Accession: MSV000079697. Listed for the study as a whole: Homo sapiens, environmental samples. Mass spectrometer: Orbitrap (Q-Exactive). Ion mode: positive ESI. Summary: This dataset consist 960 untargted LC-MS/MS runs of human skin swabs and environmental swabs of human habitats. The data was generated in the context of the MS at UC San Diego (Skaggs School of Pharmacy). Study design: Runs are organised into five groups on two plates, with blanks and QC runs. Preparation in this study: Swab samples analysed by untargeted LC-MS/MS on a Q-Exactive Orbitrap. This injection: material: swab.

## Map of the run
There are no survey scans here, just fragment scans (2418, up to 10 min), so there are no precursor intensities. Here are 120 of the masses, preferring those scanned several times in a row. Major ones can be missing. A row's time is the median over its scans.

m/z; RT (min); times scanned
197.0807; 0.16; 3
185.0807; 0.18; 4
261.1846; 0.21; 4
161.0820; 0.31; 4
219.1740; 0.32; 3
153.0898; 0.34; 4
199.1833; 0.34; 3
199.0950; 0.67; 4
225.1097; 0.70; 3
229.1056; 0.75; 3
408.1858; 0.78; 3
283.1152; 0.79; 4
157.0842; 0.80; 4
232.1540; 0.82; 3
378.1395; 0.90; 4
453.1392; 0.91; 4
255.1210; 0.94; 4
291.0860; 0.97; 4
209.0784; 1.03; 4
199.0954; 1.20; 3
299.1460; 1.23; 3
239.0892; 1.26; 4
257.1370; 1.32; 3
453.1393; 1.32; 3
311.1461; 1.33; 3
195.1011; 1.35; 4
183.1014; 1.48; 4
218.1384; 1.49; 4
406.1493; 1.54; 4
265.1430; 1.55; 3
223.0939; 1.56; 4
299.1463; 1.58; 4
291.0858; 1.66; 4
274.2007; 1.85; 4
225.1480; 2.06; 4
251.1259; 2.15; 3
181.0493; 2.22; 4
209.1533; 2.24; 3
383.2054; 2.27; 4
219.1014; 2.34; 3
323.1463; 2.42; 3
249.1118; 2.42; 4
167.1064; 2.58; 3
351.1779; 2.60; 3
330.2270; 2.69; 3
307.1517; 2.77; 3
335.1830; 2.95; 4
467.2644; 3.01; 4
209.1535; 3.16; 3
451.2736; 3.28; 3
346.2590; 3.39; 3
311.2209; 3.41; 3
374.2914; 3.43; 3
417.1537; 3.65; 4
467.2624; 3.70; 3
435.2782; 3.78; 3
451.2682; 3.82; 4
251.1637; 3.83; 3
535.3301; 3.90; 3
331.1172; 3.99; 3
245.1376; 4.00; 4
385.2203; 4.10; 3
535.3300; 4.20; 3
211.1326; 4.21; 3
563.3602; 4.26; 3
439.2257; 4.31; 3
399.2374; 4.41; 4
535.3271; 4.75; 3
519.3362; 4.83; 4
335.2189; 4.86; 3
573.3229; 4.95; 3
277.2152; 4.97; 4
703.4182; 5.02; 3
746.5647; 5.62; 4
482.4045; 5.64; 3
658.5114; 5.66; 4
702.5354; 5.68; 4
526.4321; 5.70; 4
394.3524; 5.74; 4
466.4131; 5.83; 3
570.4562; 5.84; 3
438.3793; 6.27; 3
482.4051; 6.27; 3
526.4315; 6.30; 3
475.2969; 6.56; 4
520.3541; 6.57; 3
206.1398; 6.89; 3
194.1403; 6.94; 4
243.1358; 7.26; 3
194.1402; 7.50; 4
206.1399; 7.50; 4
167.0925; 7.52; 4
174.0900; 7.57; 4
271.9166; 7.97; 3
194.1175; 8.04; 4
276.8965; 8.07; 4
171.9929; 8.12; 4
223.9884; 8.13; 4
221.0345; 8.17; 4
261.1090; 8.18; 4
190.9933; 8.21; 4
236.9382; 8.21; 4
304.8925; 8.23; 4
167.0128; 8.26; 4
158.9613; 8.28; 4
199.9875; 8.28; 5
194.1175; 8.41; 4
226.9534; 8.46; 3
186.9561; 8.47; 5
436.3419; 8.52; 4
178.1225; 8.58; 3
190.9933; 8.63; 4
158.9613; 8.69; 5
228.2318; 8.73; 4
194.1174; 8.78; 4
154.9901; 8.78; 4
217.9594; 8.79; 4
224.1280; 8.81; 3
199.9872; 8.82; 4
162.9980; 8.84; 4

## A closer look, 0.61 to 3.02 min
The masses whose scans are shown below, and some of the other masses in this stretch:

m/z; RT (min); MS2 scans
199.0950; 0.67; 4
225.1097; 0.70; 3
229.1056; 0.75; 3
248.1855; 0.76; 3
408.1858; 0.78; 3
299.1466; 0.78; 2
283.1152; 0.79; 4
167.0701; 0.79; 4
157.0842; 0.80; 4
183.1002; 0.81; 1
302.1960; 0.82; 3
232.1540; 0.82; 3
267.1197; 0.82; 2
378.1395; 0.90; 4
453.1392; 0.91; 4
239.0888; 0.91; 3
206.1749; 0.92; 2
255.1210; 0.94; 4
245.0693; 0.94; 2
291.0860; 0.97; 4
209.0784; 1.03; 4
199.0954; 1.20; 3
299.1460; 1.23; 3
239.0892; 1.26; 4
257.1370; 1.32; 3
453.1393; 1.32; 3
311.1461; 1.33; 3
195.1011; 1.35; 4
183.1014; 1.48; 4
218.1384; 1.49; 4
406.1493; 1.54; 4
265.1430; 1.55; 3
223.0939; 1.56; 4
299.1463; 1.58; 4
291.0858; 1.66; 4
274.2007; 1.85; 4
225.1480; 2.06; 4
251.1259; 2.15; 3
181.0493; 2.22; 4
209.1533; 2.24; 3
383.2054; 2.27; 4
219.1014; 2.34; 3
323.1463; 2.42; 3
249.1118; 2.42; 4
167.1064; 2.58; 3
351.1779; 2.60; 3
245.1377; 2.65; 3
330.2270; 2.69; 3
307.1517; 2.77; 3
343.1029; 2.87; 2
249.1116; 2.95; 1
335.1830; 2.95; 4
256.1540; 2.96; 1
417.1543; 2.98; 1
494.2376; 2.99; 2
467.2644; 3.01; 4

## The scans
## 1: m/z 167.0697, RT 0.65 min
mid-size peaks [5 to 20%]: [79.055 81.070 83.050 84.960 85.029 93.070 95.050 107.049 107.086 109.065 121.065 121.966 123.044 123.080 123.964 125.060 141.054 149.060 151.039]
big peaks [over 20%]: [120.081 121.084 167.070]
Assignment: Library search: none. Formula: undetermined. Small ions: 141.054 C7H9O3+, 125.060 C7H9O2+, 123.044 C7H7O2+, 121.065 C8H9O+, 109.065 C7H9O+, 107.086 C8H11+, 107.049 C7H7O+, 95.050 C6H7O+, 93.070 C7H9+, 85.029 C4H5O2+, 83.050 C5H7O+, 81.070 C6H9+, 79.055 C6H7+.

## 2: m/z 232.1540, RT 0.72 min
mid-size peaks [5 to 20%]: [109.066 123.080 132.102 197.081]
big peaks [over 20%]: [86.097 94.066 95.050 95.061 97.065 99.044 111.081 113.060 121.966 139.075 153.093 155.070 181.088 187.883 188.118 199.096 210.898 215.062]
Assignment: Best ion formula, uncertain: C11H22NO4+. Some main peaks are unassigned, so the spectrum may be mixed.

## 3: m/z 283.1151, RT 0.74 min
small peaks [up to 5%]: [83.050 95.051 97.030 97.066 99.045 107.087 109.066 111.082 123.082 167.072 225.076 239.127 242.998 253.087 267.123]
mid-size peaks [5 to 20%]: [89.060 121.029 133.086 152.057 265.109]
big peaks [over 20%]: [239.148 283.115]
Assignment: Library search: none. Formula: undetermined. Small ions: 89.060 C4H9O2+. Possible markers: 89.060 (polyethylene glycol unit).

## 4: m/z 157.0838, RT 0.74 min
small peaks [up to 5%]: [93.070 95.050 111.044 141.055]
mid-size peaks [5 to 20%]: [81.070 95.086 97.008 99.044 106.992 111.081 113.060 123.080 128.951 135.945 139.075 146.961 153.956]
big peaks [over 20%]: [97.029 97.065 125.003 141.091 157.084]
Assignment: Best ion formula, uncertain: C6H14NaO3+. The call may need more than this one scan.

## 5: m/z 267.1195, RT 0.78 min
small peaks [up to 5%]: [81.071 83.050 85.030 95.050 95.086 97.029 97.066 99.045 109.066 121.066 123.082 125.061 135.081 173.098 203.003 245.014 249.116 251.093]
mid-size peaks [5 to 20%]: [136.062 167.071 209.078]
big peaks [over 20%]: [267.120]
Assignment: Best ion formula, uncertain: C12H20NaO5+. This scan alone may not settle the call.

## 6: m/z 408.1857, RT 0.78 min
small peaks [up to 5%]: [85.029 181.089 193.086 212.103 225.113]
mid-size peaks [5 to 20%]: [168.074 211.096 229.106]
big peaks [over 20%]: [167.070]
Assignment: Tentatively COc1cc(CC(O)CO)cc(OC)c1OC1OC(CO)C(O)C(O)C1O or a related isomer (C17H26O10, [M+NH4]+).
Assigned peaks: m/z 167.070 C9H11O3+; m/z 193.086 C11H13O3+; m/z 211.096 C11H15O4+; m/z 229.106 C11H17O5+

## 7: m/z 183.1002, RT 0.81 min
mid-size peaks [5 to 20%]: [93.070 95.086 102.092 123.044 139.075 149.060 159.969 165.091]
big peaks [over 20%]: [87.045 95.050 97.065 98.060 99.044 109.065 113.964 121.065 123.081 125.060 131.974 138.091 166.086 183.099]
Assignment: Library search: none. Formula: undetermined. Precursor loses H2O to 165.091. Small ions: 138.091 C8H12NO+, 125.060 C7H9O2+, 123.044 C7H7O2+, 121.065 C8H9O+, 109.065 C7H9O+, 102.092 C5H12NO+, 99.044 C5H7O2+, 97.065 C6H9O+, 95.086 C7H11+, 95.050 C6H7O+, 93.070 C7H9+, 87.045 C4H7O2+.

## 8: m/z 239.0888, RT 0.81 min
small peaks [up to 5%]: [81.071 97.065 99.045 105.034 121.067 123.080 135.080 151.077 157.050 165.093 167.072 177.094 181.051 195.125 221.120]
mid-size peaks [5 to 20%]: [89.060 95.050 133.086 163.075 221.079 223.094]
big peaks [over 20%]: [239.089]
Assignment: Best ion formula, uncertain: C10H16NaO5+. This scan alone may not settle the call.

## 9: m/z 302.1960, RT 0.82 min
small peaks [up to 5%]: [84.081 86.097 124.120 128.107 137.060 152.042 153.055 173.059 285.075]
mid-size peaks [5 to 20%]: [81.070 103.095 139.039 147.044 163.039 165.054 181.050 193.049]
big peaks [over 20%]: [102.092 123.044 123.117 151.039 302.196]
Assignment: [M+H]+ of C15H27NO5, probably CC1(C)CC(OC(=O)CCC(=O)O)CC(C)(C)N1CCO.
Chance of each structure for C15H27NO5 [M+H]+: CC1(C)CC(OC(=O)CCC(=O)O)CC(C)(C)N1CCO: 0.70; not listed: 0.30
Assigned peaks: m/z 81.070 C6H9+; m/z 102.092 C5H12NO+; m/z 123.044 C7H7O2+; m/z 123.117 C9H15+; m/z 128.107 C7H14NO+; m/z 137.060 C8H9O2+; m/z 139.039 C7H7O3+; m/z 147.044 C9H7O2+; m/z 151.039 C8H7O3+; m/z 163.039 C9H7O3+; m/z 165.054 C9H9O3+; m/z 302.196 precursor

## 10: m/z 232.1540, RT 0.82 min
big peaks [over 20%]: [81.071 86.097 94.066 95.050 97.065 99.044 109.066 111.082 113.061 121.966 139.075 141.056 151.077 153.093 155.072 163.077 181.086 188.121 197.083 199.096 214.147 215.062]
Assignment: Ion formula C11H22NO4+; adduct and structure open. Some main peaks are unassigned, so the spectrum may be mixed.

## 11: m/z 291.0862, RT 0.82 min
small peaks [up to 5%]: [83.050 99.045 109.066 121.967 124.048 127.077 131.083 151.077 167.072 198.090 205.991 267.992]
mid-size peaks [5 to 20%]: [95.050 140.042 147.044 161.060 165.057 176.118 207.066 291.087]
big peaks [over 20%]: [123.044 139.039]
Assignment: [M+H]+ of C15H14O6; best candidate, uncertain: epicatechin, Oc1cc(O)c2c(c1)OC(c1ccc(O)c(O)c1)C(O)C2. Class: Flavonoids.
Chance of each structure for C15H14O6 [M+H]+: epicatechin, Oc1cc(O)c2c(c1)OC(c1ccc(O)c(O)c1)C(O)C2: 0.50; Oc1cc(O)c(CC2OC2c2ccc(O)c(O)c2)c(O)c1: 0.03; not listed: 0.47
Assigned peaks: m/z 123.044 C7H7O2+; m/z 139.039 C7H7O3+; m/z 147.044 C9H7O2+; m/z 161.060 C10H9O2+; m/z 207.066 C11H11O4+; m/z 291.087 precursor

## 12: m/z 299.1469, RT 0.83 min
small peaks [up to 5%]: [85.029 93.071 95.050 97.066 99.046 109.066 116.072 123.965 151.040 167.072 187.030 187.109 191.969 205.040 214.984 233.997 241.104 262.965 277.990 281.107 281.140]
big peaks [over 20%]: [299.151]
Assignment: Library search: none. Formula: undetermined. Small ions: 97.066 C6H9O+.

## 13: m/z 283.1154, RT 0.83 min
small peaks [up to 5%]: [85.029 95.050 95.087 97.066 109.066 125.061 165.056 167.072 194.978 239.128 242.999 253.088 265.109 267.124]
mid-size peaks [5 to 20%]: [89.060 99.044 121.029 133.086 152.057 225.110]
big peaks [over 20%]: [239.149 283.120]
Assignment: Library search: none. Formula: undetermined. Small ions: 99.044 C5H7O2+, 89.060 C4H9O2+. Possible markers: 89.060 (polyethylene glycol unit).

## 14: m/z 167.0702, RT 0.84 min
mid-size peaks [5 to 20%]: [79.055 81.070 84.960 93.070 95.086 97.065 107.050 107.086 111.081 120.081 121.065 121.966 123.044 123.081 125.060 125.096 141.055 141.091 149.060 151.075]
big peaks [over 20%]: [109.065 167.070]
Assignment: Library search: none. Formula: undetermined. Precursor loses H2O to 149.060, C2H2O to 125.060, CH2O2 to 121.065, C3H2O3 to 81.070. Small ions: 141.055 C7H9O3+, 125.060 C7H9O2+, 123.044 C7H7O2+, 121.065 C8H9O+, 111.081 C7H11O+, 109.065 C7H9O+, 107.086 C8H11+, 107.050 C7H7O+, 97.065 C6H9O+, 95.086 C7H11+, 93.070 C7H9+, 81.070 C6H9+, 79.055 C6H7+.

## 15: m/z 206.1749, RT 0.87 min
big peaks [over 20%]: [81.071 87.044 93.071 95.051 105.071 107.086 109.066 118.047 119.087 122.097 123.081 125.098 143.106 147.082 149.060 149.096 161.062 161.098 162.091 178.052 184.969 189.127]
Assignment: Best ion formula, uncertain: C10H24NO3+. Some main peaks are unassigned, so the spectrum may be mixed.

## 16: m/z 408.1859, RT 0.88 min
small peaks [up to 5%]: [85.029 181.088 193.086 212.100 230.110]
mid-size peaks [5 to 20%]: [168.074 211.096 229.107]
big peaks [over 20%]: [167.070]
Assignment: Tentatively COc1cc(CC(O)CO)cc(OC)c1OC1OC(CO)C(O)C(O)C1O or a related isomer (C17H26O10, [M+NH4]+).
Assigned peaks: m/z 167.070 C9H11O3+; m/z 193.086 C11H13O3+; m/z 211.096 C11H15O4+; m/z 229.107 C11H17O5+

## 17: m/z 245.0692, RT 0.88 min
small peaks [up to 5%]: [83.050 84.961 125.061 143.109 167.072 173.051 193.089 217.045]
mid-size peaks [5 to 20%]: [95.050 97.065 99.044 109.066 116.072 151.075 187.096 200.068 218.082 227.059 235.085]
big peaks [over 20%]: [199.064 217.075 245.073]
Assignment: Reads as metal adduct ion. This scan alone may not settle the call.

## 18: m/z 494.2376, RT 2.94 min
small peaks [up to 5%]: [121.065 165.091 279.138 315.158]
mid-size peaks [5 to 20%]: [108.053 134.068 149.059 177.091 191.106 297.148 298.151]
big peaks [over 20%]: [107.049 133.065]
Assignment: Level 2: 1,7-bis(4-hydroxyphenyl)-5-[(2R,3R,4S,5S,6R)-3,4,5-trihydroxy-6-(hydroxymethyl)oxan-2-yl]oxyheptan-3-one | C25H32O9 | [M+NH4]+ | O=C(CCc1ccc(O)cc1)CC(CCc1ccc(O)cc1)OC1OC(CO)C(O)C(O)C1O Stereochemistry is not determined.
Assigned peaks: m/z 107.049 C7H7O+; m/z 121.065 C8H9O+; m/z 133.065 C9H9O+; m/z 149.059 C9H9O2+; m/z 165.091 C10H13O2+; m/z 177.091 C11H13O2+; m/z 191.106 C12H15O2+; m/z 297.148 C19H21O3+; m/z 315.158 C19H23O4+

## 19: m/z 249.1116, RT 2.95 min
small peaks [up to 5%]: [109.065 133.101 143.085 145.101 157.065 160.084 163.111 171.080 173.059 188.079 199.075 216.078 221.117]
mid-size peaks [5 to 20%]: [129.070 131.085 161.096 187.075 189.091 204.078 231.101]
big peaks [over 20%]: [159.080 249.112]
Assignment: Ion formula C14H17O4+; adduct and structure open.
Assigned peaks: m/z 109.065 C7H9O+; m/z 129.070 C10H9+; m/z 131.085 C10H11+; m/z 143.085 C11H11+; m/z 145.101 C11H13+; m/z 157.065 C11H9O+; m/z 159.080 C11H11O+; m/z 161.096 C11H13O+; m/z 163.111 C11H15O+; m/z 171.080 C12H11O+; m/z 173.059 C11H9O2+; m/z 187.075 C12H11O2+; m/z 189.091 C12H13O2+; m/z 199.075 C13H11O2+; m/z 204.078 C12H12O3+•; m/z 216.078 C13H12O3+•; m/z 221.117 C13H17O3+; m/z 231.101 C14H15O3+; m/z 249.112 precursor

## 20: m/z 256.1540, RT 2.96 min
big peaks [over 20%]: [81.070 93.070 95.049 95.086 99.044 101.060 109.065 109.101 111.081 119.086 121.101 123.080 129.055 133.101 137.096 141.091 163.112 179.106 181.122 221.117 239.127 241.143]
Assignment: Ion formula C13H22NO4+; adduct and structure open.
Assigned peaks: m/z 81.070 C6H9+; m/z 93.070 C7H9+; m/z 95.049 C6H7O+; m/z 95.086 C7H11+; m/z 99.044 C5H7O2+; m/z 101.060 C5H9O2+; m/z 109.065 C7H9O+; m/z 109.101 C8H13+; m/z 111.081 C7H11O+; m/z 119.086 C9H11+; m/z 129.055 C6H9O3+; m/z 137.096 C9H13O+; m/z 141.091 C8H13O2+; m/z 163.112 C11H15O+; m/z 179.106 C11H15O2+; m/z 181.122 C11H17O2+; m/z 221.117 C13H17O3+; m/z 239.127 C13H19O4+

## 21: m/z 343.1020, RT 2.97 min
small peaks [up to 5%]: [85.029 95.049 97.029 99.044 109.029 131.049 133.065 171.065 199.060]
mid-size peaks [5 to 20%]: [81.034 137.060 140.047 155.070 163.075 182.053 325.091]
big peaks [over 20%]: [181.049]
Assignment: Ion formula C15H19O9+; adduct and structure open.
Assigned peaks: m/z 81.034 C5H5O+; m/z 137.060 C8H9O2+; m/z 155.070 C8H11O3+; m/z 163.075 C10H11O2+; m/z 181.049 C9H9O4+; m/z 325.091 C15H17O8+

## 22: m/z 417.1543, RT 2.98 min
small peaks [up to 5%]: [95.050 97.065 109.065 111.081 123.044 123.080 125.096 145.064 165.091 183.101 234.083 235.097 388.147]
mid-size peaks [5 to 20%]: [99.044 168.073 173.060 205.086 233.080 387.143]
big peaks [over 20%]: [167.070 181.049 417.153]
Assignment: Ion formula C22H25O8+; adduct and structure open.
Assigned peaks: m/z 95.050 C6H7O+; m/z 99.044 C5H7O2+; m/z 145.064 C10H9O+; m/z 167.070 C9H11O3+; m/z 173.060 C11H9O2+; m/z 181.049 C9H9O4+; m/z 205.086 C12H13O3+; m/z 233.080 C13H13O4+; m/z 235.097 C13H15O4+; m/z 387.143 C21H23O7+; m/z 417.153 precursor

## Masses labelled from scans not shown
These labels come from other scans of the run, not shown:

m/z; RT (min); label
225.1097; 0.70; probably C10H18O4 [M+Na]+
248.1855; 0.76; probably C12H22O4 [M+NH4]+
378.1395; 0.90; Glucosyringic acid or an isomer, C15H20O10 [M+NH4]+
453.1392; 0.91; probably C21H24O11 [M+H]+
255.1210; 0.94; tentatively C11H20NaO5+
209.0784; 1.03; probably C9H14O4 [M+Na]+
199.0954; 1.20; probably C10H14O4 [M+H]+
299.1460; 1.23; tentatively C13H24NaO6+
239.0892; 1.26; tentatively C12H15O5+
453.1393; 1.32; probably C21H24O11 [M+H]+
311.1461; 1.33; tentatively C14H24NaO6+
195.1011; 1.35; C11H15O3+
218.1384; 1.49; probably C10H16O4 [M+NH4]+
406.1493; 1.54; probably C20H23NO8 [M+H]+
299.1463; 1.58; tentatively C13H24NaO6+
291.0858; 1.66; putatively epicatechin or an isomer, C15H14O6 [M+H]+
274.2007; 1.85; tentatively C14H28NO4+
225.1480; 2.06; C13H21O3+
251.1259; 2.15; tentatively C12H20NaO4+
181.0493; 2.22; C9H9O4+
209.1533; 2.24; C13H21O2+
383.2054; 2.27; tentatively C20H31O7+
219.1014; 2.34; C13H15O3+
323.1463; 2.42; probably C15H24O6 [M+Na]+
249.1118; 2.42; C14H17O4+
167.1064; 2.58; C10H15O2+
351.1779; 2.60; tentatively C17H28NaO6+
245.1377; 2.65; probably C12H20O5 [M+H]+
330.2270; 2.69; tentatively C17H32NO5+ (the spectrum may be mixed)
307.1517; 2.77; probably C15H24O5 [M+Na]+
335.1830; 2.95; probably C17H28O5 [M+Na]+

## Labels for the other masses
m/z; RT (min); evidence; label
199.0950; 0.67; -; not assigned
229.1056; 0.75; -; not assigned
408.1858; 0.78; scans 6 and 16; tentatively COc1cc(CC(O)CO)cc(OC)c1OC1OC(CO)C(O)C(O)C1O or an isomer, C17H26O10 [M+NH4]+
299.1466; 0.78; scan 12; not assigned
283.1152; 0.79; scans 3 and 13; not assigned
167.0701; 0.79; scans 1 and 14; not assigned
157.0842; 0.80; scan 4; tentatively C6H14NaO3+
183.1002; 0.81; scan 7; not assigned
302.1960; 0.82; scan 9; likely CC1(C)CC(OC(=O)CCC(=O)O)CC(C)(C)N1CCO, C15H27NO5 [M+H]+, usually a lab contaminant
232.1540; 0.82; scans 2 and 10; tentatively C11H22NO4+ (the spectrum may be mixed)
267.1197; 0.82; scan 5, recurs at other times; tentatively C12H20NaO5+ (perhaps background, or a peak's tail)
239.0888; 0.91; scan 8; tentatively C10H16NaO5+
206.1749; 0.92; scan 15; tentatively C10H24NO3+ (the spectrum may be mixed)
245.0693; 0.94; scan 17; probably a metal adduct ion
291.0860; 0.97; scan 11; tentatively epicatechin, C15H14O6 [M+H]+
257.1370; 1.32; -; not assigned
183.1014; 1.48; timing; probably [M+H-H2O]+ of the molecule that gives 218.1384 (C10H16O4)
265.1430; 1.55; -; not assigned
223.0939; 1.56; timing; probably [M+Na]+ of the molecule that gives 218.1384 (C10H16O4)
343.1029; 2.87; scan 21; C15H19O9+
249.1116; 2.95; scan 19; C14H17O4+
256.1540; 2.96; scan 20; C13H22NO4+
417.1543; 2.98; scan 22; C22H25O8+
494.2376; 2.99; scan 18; putatively 1,7-bis(4-hydroxyphenyl)-5-[(2R,3R,4S,5S,6R)-3,4,5-trihydroxy-6-(hydroxymethyl)oxan-2-yl]oxyheptan-3-one or an isomer, C25H32O9 [M+NH4]+
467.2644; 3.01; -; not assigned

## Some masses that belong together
- At 1.49 min, 3 masses probably come from one molecule, C10H16O4: 218.1384 [M+NH4]+, 223.0939 [M+Na]+ and 183.1014 [M+H-H2O]+.